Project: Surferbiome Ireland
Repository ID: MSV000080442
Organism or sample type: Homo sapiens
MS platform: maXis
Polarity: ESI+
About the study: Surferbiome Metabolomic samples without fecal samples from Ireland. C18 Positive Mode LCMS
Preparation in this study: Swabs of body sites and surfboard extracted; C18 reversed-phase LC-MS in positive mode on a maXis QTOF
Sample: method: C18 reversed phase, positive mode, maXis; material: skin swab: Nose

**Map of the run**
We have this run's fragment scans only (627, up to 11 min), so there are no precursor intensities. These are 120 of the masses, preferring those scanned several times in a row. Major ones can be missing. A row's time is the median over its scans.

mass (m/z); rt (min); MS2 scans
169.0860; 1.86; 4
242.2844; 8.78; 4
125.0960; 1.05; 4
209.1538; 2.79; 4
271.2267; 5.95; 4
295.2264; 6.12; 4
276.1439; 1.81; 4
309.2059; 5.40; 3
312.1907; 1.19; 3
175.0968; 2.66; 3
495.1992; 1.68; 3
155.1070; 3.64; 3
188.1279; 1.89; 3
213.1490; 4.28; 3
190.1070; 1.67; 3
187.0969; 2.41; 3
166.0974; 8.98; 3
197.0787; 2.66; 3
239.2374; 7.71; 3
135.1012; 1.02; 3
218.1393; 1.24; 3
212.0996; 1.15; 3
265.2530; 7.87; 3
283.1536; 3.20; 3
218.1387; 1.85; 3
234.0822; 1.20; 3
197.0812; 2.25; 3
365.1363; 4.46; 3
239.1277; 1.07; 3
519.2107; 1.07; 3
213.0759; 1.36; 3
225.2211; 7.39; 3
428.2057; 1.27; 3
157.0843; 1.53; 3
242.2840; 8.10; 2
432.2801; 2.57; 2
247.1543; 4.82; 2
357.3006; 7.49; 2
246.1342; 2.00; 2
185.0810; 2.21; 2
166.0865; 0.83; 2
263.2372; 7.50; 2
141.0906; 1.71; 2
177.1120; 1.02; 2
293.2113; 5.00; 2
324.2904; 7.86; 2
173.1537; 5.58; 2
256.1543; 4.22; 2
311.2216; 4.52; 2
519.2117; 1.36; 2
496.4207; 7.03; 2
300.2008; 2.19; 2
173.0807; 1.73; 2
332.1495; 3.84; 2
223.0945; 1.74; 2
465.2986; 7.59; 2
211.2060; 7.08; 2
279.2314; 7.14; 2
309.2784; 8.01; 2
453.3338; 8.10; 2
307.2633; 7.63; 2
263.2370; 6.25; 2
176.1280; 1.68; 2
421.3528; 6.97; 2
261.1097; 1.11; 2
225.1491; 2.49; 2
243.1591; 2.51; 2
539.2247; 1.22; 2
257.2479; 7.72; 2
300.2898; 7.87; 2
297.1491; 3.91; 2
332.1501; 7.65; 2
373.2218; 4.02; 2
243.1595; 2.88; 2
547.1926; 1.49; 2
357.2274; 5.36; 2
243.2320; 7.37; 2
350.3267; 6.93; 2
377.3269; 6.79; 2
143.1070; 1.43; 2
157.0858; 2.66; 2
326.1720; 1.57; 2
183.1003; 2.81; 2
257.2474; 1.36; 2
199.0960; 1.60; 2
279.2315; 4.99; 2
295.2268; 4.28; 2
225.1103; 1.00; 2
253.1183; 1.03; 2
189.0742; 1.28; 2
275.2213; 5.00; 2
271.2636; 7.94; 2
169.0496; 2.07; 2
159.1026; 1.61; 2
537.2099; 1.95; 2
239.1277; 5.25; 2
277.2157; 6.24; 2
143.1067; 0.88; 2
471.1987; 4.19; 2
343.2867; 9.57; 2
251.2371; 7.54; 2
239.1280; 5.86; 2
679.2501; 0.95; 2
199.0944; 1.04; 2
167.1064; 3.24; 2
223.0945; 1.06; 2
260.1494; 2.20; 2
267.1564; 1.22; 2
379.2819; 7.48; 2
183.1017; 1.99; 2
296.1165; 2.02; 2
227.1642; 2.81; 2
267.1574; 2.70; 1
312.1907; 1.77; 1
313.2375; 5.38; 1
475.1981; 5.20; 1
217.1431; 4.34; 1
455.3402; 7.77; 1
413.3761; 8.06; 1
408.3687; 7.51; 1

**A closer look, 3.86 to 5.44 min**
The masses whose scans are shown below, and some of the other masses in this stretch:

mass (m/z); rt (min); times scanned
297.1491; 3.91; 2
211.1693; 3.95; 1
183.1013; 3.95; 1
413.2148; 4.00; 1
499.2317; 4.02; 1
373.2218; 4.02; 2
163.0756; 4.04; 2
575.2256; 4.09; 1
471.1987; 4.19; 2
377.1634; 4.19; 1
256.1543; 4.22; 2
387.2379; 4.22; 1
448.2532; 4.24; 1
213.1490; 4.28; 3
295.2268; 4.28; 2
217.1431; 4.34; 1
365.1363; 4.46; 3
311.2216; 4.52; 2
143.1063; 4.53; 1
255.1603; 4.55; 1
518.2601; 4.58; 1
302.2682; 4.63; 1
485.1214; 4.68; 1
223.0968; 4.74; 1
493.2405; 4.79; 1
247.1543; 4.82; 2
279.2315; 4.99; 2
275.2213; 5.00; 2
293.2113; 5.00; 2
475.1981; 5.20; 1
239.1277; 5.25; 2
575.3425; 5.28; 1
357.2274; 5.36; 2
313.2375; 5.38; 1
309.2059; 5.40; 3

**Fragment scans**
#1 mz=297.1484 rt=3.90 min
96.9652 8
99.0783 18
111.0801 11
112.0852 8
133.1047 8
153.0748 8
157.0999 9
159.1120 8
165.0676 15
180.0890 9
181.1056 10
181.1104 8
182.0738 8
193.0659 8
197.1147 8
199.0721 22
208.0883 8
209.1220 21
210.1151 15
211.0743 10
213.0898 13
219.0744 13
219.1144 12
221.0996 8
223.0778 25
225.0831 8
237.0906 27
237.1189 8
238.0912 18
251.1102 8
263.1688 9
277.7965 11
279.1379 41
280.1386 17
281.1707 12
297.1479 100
Likely formula C19H20O3 ([M+H]+, ion C19H21O3+).

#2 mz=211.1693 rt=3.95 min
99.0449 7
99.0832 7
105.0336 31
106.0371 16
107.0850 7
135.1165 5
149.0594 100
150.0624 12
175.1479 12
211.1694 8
The ion is C13H23O2+. This scan alone may not settle the call. Some main peaks are unassigned, so the spectrum may be mixed.

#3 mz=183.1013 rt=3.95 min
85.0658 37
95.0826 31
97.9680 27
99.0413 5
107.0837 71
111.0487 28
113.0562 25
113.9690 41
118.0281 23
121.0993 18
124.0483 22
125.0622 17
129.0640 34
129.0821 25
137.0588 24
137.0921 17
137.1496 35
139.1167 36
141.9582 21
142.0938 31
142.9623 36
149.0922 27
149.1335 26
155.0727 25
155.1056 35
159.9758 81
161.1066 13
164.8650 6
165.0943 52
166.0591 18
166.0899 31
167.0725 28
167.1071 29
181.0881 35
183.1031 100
Best ion formula, uncertain: C10H15O3+. Some main peaks are unassigned, so the spectrum may be mixed.

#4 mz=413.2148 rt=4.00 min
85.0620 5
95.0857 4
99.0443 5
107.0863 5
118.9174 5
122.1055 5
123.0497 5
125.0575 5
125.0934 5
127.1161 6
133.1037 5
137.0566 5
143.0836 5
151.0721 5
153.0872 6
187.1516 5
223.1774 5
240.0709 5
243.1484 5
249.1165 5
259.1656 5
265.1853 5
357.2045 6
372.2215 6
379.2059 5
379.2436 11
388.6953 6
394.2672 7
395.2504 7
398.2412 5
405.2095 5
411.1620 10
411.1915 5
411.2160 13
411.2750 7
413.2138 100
The ion is C19H34NaO8+. This ion alone may not settle the call.

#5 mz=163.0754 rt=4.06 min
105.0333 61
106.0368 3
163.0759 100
The ion is C10H11O2+. Possibly formed in the source. Estimated probability 1.00.
Peak assignments:
105.0333 = C7H5O+
163.0759 = precursor

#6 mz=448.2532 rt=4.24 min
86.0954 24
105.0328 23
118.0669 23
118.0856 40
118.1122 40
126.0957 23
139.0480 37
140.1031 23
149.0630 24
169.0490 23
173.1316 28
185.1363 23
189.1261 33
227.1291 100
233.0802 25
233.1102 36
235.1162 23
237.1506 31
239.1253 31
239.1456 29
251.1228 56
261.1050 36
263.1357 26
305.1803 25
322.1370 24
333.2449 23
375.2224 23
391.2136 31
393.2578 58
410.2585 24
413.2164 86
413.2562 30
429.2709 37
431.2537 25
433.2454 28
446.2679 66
Losses from the precursor: H2O + NH3 to 413.2164. Fragments with one fitting formula: 118.0856 C5H12NO2+, 86.0954 C5H12N+. Often a marker: 86.0954 (leucine or isoleucine immonium); isomers are possible. No formula scored well. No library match.

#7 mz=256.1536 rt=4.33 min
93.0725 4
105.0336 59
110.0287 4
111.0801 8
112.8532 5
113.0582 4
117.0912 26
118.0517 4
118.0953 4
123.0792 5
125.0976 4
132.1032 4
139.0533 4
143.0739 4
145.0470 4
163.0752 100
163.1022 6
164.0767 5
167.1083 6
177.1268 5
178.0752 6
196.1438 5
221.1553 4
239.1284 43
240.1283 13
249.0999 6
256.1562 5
Likely formula C13H18O4 ([M+NH4]+, ion C13H22NO4+). Estimated probability 0.94. Class: Benzene and substituted derivatives.
Peak assignments:
105.0336 = C7H5O+
111.0801 = C7H11O+
117.0912 = C6H13O2+
139.0533 = C11H7+
163.0752 = C10H11O2+
177.1268 = C12H17O+
239.1284 = C13H19O4+
256.1562 = precursor

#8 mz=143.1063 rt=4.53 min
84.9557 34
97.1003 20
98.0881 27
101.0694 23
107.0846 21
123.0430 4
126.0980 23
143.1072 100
Best ion formula, uncertain: C8H15O2+.

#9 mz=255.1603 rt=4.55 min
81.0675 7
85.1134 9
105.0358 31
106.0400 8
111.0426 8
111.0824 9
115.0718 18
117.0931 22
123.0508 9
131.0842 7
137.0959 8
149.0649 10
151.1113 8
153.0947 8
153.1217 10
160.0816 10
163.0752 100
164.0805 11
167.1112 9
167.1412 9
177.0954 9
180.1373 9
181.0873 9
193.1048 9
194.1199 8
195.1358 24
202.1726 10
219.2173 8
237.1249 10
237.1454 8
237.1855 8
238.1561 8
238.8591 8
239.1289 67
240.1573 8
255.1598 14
Best ion formula, uncertain: C14H23O4+. Some main peaks are unassigned, so the spectrum may be mixed.

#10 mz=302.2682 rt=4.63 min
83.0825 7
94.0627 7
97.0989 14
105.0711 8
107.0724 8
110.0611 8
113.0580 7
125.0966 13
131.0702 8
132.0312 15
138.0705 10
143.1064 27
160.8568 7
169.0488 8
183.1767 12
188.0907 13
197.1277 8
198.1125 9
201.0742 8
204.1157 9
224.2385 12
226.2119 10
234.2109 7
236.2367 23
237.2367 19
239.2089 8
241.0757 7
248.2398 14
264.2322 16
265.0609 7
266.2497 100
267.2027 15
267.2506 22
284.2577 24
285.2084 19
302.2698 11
Best ion formula, uncertain: C17H36NO3+. This scan alone may not settle the call.

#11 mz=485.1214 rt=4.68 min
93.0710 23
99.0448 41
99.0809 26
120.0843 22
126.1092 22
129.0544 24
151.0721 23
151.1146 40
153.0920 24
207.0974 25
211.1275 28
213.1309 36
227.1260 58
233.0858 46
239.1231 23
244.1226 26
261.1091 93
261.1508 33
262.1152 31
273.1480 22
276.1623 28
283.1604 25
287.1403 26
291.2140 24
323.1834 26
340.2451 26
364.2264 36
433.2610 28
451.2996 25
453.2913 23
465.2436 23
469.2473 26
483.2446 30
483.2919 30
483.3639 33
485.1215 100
Fragments with one fitting formula: 153.0920 C9H13O2+, 99.0809 C6H11O+, 99.0448 C5H7O2+. No formula scored well. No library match.

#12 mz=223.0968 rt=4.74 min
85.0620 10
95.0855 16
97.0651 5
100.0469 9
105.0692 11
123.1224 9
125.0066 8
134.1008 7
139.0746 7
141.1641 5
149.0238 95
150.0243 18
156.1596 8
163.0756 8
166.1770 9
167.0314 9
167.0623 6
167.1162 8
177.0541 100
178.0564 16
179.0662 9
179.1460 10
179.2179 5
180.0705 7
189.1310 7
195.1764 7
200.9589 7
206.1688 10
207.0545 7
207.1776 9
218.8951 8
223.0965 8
Tentatively Diethyl phthalate, CCOC(=O)c1ccccc1C(=O)OCC (C12H14O4, [M+H]+). Estimated probability 0.56.
Possible structures for C12H14O4 [M+H]+ (probability):
0.56 Diethyl phthalate, CCOC(=O)c1ccccc1C(=O)OCC
0.44 none of these
Peak assignments:
95.0855 = C7H11+
97.0651 = C6H9O+
105.0692 = C8H9+
139.0746 = C8H11O2+
149.0238 = C8H5O3+
163.0756 = C10H11O2+
177.0541 = C10H9O3+
223.0965 = precursor

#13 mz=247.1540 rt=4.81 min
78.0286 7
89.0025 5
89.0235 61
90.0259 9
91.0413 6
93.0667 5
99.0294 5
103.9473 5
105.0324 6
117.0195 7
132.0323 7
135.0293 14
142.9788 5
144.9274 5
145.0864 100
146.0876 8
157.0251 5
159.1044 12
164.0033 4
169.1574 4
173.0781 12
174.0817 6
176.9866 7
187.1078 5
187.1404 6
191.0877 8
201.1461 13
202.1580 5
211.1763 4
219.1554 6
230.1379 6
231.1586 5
Best ion formula, uncertain: C12H23O5+. This scan alone may not settle the call. Estimated probability 0.82.
Possible structures for C12H22O5 [M+H]+ (probability):
0.09 butyl 2-(2-butoxy-2-oxoethoxy)acetate, CCCCOC(=O)COCC(=O)OCCCC
0.07 dibutyl (s)-malate, CCCCOC(=O)CC(O)C(=O)OCCCC
0.84 none of these
Peak assignments:
89.0235 = C3H5O3+
135.0293 = C4H7O5+
145.0864 = C7H13O3+

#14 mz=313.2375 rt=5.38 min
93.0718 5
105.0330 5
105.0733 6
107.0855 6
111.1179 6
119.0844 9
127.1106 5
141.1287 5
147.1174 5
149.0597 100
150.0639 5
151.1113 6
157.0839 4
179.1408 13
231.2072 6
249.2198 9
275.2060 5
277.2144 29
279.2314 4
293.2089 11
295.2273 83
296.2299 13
The ion is C18H33O4+. This scan alone may not settle the call. Estimated probability 0.91.
Peak assignments:
105.0330 = C7H5O+
107.0855 = C8H11+
147.1174 = C11H15+
149.0597 = C9H9O2+
151.1113 = C10H15O+
249.2198 = C17H29O+
295.2273 = C18H31O3+

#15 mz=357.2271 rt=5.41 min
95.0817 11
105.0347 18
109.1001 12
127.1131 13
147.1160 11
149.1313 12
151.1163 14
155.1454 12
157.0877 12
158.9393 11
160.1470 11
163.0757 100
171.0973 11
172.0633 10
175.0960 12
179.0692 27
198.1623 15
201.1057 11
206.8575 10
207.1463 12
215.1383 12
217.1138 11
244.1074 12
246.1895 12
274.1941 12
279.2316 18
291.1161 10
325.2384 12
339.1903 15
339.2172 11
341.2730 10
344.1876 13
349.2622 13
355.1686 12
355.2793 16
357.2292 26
Losses from the precursor: H2O to 339.2172. Tentative formulas, best first: C19H33O6+, score 0.83. The first would be C19H32O6 as [M+H]+. Assuming C19H33O6+: fragment formulas: 339.2172 C19H31O5+, 279.2316 C18H31O2+, 179.0692 C10H11O3+, 175.0960 C8H15O4+, 163.0757 C10H11O2+, 147.1160 C11H15+. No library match.

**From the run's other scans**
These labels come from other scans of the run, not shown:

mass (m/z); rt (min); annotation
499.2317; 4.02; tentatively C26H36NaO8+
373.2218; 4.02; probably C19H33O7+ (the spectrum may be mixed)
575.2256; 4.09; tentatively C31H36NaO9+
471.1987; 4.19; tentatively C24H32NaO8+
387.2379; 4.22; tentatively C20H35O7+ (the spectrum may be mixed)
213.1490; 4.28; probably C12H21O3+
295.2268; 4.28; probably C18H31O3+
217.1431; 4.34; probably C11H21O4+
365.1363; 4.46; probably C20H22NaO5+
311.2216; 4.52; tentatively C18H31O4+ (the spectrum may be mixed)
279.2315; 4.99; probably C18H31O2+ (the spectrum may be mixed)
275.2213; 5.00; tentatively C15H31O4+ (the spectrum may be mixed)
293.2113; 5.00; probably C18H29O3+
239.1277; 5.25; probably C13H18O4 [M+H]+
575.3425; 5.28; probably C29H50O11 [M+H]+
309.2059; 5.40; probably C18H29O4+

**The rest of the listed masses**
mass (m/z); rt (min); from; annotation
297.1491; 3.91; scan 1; probably C19H20O3 [M+H]+
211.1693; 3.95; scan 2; probably C13H23O2+ (the spectrum may be mixed)
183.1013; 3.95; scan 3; tentatively C10H15O3+ (the spectrum may be mixed)
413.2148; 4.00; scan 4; probably C19H34NaO8+
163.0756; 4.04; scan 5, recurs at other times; C10H11O2+ (perhaps background, or a peak's tail)
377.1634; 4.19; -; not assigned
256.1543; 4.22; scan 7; probably C13H18O4 [M+NH4]+
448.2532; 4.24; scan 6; not assigned
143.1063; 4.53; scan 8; tentatively C8H15O2+
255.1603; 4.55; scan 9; tentatively C14H23O4+ (the spectrum may be mixed)
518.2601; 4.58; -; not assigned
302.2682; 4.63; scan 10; tentatively C17H36NO3+
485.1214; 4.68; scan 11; not assigned
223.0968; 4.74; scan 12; tentatively Diethyl phthalate, C12H14O4 [M+H]+, usually a lab contaminant
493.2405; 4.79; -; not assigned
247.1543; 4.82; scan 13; tentatively C12H23O5+
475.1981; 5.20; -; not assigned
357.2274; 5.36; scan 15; not assigned
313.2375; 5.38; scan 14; probably C18H33O4+